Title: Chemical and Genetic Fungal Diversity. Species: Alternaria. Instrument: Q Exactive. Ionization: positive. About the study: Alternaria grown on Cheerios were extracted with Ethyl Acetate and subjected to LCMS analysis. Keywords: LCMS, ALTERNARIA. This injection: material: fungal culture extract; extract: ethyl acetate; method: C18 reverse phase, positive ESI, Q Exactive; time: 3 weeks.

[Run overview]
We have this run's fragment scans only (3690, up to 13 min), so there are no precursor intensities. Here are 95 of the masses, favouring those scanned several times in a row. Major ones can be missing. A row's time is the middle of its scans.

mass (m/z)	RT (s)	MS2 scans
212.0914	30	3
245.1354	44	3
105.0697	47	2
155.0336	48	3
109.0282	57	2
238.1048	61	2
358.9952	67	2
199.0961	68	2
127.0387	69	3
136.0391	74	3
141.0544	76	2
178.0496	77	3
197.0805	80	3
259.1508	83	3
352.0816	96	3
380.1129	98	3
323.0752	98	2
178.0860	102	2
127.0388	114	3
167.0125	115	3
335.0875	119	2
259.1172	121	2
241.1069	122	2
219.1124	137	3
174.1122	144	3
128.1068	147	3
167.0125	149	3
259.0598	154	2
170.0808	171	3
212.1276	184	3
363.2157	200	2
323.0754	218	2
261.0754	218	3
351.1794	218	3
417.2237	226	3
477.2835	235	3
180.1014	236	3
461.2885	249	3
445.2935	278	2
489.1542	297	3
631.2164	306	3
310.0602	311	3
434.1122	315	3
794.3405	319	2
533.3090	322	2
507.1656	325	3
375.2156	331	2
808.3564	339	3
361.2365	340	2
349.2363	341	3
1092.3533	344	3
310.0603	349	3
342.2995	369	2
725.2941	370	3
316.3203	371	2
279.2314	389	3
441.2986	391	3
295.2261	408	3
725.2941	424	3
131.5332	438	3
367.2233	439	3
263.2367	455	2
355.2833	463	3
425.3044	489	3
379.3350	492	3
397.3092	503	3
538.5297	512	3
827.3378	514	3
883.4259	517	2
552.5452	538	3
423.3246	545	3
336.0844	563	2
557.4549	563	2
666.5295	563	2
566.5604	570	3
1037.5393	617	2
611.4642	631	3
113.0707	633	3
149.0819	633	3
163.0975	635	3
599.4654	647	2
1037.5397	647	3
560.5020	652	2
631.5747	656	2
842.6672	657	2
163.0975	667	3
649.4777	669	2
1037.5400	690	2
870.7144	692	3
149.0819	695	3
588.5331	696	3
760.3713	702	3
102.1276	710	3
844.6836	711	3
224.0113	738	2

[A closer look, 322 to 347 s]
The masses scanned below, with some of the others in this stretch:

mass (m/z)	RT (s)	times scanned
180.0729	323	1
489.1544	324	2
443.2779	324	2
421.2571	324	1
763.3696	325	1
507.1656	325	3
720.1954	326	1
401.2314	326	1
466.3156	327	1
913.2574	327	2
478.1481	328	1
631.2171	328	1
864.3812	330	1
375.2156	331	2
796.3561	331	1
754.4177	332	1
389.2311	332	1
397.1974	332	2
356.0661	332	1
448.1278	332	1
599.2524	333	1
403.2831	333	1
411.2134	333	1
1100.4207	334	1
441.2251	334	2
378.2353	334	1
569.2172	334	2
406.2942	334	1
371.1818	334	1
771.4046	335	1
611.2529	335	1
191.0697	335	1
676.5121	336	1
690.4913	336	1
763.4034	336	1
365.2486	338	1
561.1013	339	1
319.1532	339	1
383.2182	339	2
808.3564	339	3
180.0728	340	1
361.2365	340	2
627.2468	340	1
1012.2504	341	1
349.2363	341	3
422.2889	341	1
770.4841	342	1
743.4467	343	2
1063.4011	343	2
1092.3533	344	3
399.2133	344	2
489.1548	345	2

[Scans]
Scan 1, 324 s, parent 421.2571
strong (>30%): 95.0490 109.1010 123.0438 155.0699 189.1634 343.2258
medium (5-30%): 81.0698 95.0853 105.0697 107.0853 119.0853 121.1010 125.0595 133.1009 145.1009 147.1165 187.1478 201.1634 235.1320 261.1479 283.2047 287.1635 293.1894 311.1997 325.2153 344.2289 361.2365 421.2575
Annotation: Tentative composition C24H37O6+. (p = 0.77).
Assigned peaks:
  421.2575 C24H37O6+ (precursor)
  361.2365 C22H33O4+ (C2H4O2 lost)
  343.2258 C22H31O3+ (C2H6O3 lost)
  325.2153 C22H29O2+
  311.1997 C21H27O2+
  293.1894 C21H25O+
  287.1635 C18H23O3+
  283.2047 C20H27O+
  261.1479 C16H21O3+
  235.1320 C14H19O3+
  201.1634 C15H21+
  189.1634 C14H21+
  187.1478 C14H19+
  155.0699 C8H11O3+
  147.1165 C11H15+
  145.1009 C11H13+
  133.1009 C10H13+
  125.0595 C7H9O2+
  123.0438 C7H7O2+
  119.0853 C9H11+
  109.1010 C8H13+
  107.0853 C8H11+
  105.0697 C8H9+
  95.0853 C7H11+
  95.0490 C6H7O+
  81.0698 C6H9+

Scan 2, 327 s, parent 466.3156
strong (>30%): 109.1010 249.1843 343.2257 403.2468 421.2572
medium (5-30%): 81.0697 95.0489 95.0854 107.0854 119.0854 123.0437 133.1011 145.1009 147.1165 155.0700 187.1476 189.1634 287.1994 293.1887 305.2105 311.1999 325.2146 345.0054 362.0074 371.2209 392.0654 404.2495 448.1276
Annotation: Ion C26H44NO6+, likely [M+NH4]+ of C26H40O6; structure open. (p = 0.99).
Assigned peaks:
  421.2572 C24H37O6+ (C2H7N lost)
  403.2468 C24H35O5+
  371.2209 C23H31O4+
  305.2105 C19H29O3+
  287.1994 C19H27O2+
  249.1843 C16H25O2+
  189.1634 C14H21+
  187.1476 C14H19+
  155.0700 C8H11O3+
  147.1165 C11H15+
  145.1009 C11H13+
  133.1011 C10H13+
  123.0437 C7H7O2+
  119.0854 C9H11+
  109.1010 C8H13+
  107.0854 C8H11+
  95.0854 C7H11+
  95.0489 C6H7O+
  81.0697 C6H9+

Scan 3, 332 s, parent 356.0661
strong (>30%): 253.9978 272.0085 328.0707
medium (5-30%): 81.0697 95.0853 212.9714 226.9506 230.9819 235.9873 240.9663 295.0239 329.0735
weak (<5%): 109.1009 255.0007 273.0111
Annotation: Neutral losses: CO to 328.0707. By mass alone: 95.0853 C7H11+, 81.0697 C6H9+.

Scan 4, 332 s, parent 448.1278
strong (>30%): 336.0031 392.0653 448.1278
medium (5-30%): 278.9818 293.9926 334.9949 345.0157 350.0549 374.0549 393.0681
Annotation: Likely metal adduct ion. (p = 0.50)

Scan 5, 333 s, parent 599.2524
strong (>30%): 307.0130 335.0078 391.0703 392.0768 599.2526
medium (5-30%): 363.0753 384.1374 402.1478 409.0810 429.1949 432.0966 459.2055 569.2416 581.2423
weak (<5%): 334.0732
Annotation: Neutral losses: H2O to 581.2423. Ranked ion formulas (unconfirmed): C30H39N4O7S+, score 0.19.

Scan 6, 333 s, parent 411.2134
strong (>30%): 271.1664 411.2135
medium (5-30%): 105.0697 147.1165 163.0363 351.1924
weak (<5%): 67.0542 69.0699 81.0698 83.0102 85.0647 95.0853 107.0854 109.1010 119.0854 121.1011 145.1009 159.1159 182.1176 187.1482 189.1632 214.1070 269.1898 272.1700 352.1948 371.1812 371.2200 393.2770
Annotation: Ion C23H32NaO5+, likely [M+Na]+ of C23H32O5; structure open. (p = 0.89).
Assigned peaks:
  411.2135 C23H32NaO5+ (precursor)
  371.2200 C23H31O4+ (HNaO lost)
  371.1812 C20H28NaO5+ (C3H4 lost)
  351.1924 C21H28NaO3+ (C2H4O2 lost)
  271.1664 C16H24NaO2+
  269.1898 C19H25O+
  189.1632 C14H21+
  187.1482 C14H19+
  163.0363 C7H8NaO3+
  159.1159 C12H15+
  147.1165 C11H15+
  145.1009 C11H13+
  119.0854 C9H11+
  109.1010 C8H13+
  107.0854 C8H11+
  105.0697 C8H9+
  95.0853 C7H11+
  85.0647 C5H9O+
  83.0102 C2H4NaO2+
  81.0698 C6H9+
  69.0699 C5H9+
  67.0542 C5H7+

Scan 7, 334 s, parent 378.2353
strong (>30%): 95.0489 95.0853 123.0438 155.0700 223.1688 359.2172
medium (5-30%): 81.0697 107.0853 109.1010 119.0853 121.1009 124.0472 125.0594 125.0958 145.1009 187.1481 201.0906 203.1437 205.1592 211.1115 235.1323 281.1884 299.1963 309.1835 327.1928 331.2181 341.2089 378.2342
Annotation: By mass alone: 155.0700 C8H11O3+, 145.1009 C11H13+, 125.0958 C8H13O+, 125.0594 C7H9O2+, 123.0438 C7H7O2+, 119.0853 C9H11+, 109.1010 C8H13+, 107.0853 C8H11+, 95.0853 C7H11+, 95.0489 C6H7O+, 81.0697 C6H9+. Ranked ion formulas (unconfirmed): C18H33N3NaO4+, score 0.11.

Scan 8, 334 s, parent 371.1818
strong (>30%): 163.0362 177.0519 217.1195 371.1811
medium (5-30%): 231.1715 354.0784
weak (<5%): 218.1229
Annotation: Ion C20H28NaO5+, likely [M+Na]+ of C20H28O5; structure open. (p = 0.89).
Assigned peaks:
  371.1811 C20H28NaO5+ (precursor)
  231.1715 C14H24NaO+
  217.1195 C12H18NaO2+
  177.0519 C8H10NaO3+
  163.0362 C7H8NaO3+

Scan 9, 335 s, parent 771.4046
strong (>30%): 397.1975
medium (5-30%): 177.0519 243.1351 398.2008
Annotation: Tentative composition C44H60NaO10+. (p = 0.66).
Assigned peaks:
  397.1975 C22H30NaO5+
  243.1351 C14H20NaO2+
  177.0519 C8H10NaO3+

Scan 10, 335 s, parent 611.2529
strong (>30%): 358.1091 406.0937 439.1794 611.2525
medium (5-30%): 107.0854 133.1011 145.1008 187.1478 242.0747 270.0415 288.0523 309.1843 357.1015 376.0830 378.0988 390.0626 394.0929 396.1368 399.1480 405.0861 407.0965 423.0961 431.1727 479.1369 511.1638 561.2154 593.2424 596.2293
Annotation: Neutral losses: H2O to 593.2424. By mass alone: 145.1008 C11H13+, 133.1011 C10H13+, 107.0854 C8H11+.

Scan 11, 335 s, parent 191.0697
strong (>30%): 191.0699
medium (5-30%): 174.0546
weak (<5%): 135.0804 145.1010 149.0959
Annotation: Tentative composition C11H11O3+. This scan alone may not settle the call.

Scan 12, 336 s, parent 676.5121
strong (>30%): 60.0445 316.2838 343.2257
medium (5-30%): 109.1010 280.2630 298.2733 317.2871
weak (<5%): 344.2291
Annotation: Ranked ion formulas (unconfirmed): C40H70NO7+, score 0.63. Top candidate: [M+H]+ of C40H69NO7. If C40H70NO7+: fragments: 343.2257 C22H31O3+, 316.2838 C18H38NO3+, 298.2733 C18H36NO2+, 280.2630 C18H34NO+, 109.1010 C8H13+, 60.0445 C2H6NO+.

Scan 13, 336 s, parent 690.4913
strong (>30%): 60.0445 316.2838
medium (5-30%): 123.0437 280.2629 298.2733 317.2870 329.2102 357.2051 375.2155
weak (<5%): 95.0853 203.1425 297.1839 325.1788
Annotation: Ranked ion formulas (unconfirmed): C40H68NO8+, score 0.80. Top candidate: [M+H]+ of C40H67NO8. If C40H68NO8+: assigned product ions: 375.2155 C22H31O5+, 357.2051 C22H29O4+, 329.2102 C21H29O3+, 325.1788 C21H25O3+, 316.2838 C18H38NO3+, 298.2733 C18H36NO2+, 297.1839 C20H25O2+, 280.2629 C18H34NO+, 203.1425 C14H19O+, 123.0437 C7H7O2+, 95.0853 C7H11+, 60.0445 C2H6NO+.

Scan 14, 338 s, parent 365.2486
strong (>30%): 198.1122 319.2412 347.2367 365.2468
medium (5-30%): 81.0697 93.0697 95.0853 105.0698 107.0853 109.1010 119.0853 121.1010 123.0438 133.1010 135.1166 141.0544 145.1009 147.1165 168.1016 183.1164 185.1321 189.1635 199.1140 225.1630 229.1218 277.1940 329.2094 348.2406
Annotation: By mass alone: 147.1165 C11H15+, 145.1009 C11H13+, 141.0544 C7H9O3+, 135.1166 C10H15+, 133.1010 C10H13+, 123.0438 C7H7O2+, 119.0853 C9H11+, 109.1010 C8H13+, 107.0853 C8H11+, 105.0698 C8H9+, 95.0853 C7H11+, 93.0697 C7H9+, 81.0697 C6H9+.

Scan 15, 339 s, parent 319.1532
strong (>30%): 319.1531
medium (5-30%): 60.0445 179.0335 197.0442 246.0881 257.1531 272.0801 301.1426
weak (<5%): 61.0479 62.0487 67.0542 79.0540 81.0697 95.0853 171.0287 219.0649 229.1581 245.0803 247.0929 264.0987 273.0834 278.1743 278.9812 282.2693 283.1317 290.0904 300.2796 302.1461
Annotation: Ion C18H23O5+, likely [M+H]+ of C18H22O5; structure open. This scan alone may not settle the call. (p = 0.75).
Assigned peaks:
  319.1531 C18H23O5+ (precursor)
  301.1426 C18H21O4+ (H2O lost)
  283.1317 C18H19O3+ (2 H2O lost)
  257.1531 C17H21O2+ (CH2O3 lost)
  246.0881 C14H14O4+•
  245.0803 C14H13O4+ (C4H10O lost)
  229.1581 C16H21O+ (C2H2O4 lost)
  219.0649 C12H11O4+
  197.0442 C9H9O5+
  179.0335 C9H7O4+
  171.0287 C7H7O5+
  95.0853 C7H11+
  81.0697 C6H9+
  79.0540 C6H7+
  67.0542 C5H7+

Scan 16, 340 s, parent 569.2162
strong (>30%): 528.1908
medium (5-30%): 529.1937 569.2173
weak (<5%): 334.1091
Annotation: Ranked ion formulas (unconfirmed): C22H37N2O15+, score 0.16.

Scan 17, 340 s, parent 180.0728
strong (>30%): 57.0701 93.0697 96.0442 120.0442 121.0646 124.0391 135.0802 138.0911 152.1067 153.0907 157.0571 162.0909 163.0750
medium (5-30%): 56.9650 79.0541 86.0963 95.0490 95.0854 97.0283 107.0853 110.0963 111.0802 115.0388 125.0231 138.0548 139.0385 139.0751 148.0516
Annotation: By mass alone: 107.0853 C8H11+, 97.0283 C5H5O2+, 96.0442 C5H6NO+, 57.0701 C4H9+.

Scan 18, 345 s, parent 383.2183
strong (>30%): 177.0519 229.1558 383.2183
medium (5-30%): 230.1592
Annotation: Ion C22H32NaO4+, likely [M+Na]+ of C22H32O4; structure open. (p = 0.99). Likely class: Prenol lipids.
Assigned peaks:
  383.2183 C22H32NaO4+ (precursor)
  229.1558 C14H22NaO+
  177.0519 C8H10NaO3+

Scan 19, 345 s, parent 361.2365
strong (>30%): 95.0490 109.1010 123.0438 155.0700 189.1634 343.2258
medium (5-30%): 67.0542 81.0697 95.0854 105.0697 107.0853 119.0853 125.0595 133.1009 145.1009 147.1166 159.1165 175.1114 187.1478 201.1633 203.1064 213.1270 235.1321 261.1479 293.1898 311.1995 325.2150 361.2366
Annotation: Elutes with scan 18, and the two masses fit one molecule, C22H32O4, as [M+Na]+ there and [M+H]+ here. The ion is then C22H33O4+.
Assigned peaks:
  361.2366 C22H33O4+ (precursor)
  343.2258 C22H31O3+ (H2O lost)
  325.2150 C22H29O2+ (2 H2O lost)
  311.1995 C21H27O2+
  293.1898 C21H25O+
  261.1479 C16H21O3+
  235.1321 C14H19O3+
  213.1270 C15H17O+
  203.1064 C13H15O2+
  201.1633 C15H21+
  189.1634 C14H21+
  187.1478 C14H19+
  175.1114 C12H15O+
  159.1165 C12H15+
  155.0700 C8H11O3+
  147.1166 C11H15+
  145.1009 C11H13+
  133.1009 C10H13+
  125.0595 C7H9O2+
  123.0438 C7H7O2+
  119.0853 C9H11+
  109.1010 C8H13+
  107.0853 C8H11+
  105.0697 C8H9+
  95.0854 C7H11+
  95.0490 C6H7O+
  81.0697 C6H9+
  67.0542 C5H7+

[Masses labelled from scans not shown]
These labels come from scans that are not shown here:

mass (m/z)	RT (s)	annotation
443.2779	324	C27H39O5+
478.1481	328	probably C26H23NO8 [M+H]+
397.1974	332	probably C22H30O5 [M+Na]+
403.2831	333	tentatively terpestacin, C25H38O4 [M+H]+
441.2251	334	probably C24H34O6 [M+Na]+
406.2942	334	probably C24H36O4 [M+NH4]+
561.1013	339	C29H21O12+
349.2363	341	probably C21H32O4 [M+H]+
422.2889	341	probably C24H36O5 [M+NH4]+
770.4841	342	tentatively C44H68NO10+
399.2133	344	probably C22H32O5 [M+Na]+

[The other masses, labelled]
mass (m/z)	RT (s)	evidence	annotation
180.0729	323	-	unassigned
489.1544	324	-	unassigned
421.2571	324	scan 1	tentatively C24H37O6+
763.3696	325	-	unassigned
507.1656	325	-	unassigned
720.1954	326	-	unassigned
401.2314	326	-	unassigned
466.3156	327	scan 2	probably C26H40O6 [M+NH4]+
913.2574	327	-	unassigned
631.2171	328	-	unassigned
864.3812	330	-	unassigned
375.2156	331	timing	probably [M+H]+ of the molecule that gives 397.1974 (C22H30O5)
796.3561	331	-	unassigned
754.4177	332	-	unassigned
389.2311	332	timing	probably [M+H]+ of the molecule that gives 411.2134 (C23H32O5)
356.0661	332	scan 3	unassigned
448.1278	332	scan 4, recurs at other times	probably a metal adduct ion (perhaps background, or a peak's tail)
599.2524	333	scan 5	unassigned
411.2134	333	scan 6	probably C23H32O5 [M+Na]+
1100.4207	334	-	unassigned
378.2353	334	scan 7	unassigned
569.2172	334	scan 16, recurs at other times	unassigned (perhaps background, or a peak's tail)
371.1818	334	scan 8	probably C20H28O5 [M+Na]+
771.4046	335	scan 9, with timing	probably [2M+Na]+ of the molecule that gives 397.1974 (C22H30O5)
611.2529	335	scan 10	unassigned
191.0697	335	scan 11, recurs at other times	tentatively C11H11O3+ (perhaps background, or a peak's tail)
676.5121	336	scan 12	unassigned
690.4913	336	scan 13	unassigned
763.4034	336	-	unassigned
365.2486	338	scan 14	unassigned
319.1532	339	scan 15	probably C18H22O5 [M+H]+
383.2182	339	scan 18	probably C22H32O4 [M+Na]+
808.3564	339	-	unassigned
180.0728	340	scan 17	unassigned
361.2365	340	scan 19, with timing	probably [M+H]+ of the molecule that gives 383.2182 (C22H32O4)
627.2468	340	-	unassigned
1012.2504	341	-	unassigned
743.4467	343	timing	probably [2M+Na]+ of the molecule that gives 383.2182 (C22H32O4)
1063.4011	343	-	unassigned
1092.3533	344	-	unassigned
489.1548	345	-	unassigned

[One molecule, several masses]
- At 332 s, 3 masses probably come from one molecule, C22H30O5: 397.1974 [M+Na]+, 375.2156 [M+H]+ and 771.4046 [2M+Na]+.
- At 333 s, 2 masses probably come from one molecule, C23H32O5: 411.2134 [M+Na]+ and 389.2311 [M+H]+.
- At 339 s, 3 masses probably come from one molecule, C22H32O4: 383.2182 [M+Na]+, 361.2365 [M+H]+ and 743.4467 [2M+Na]+.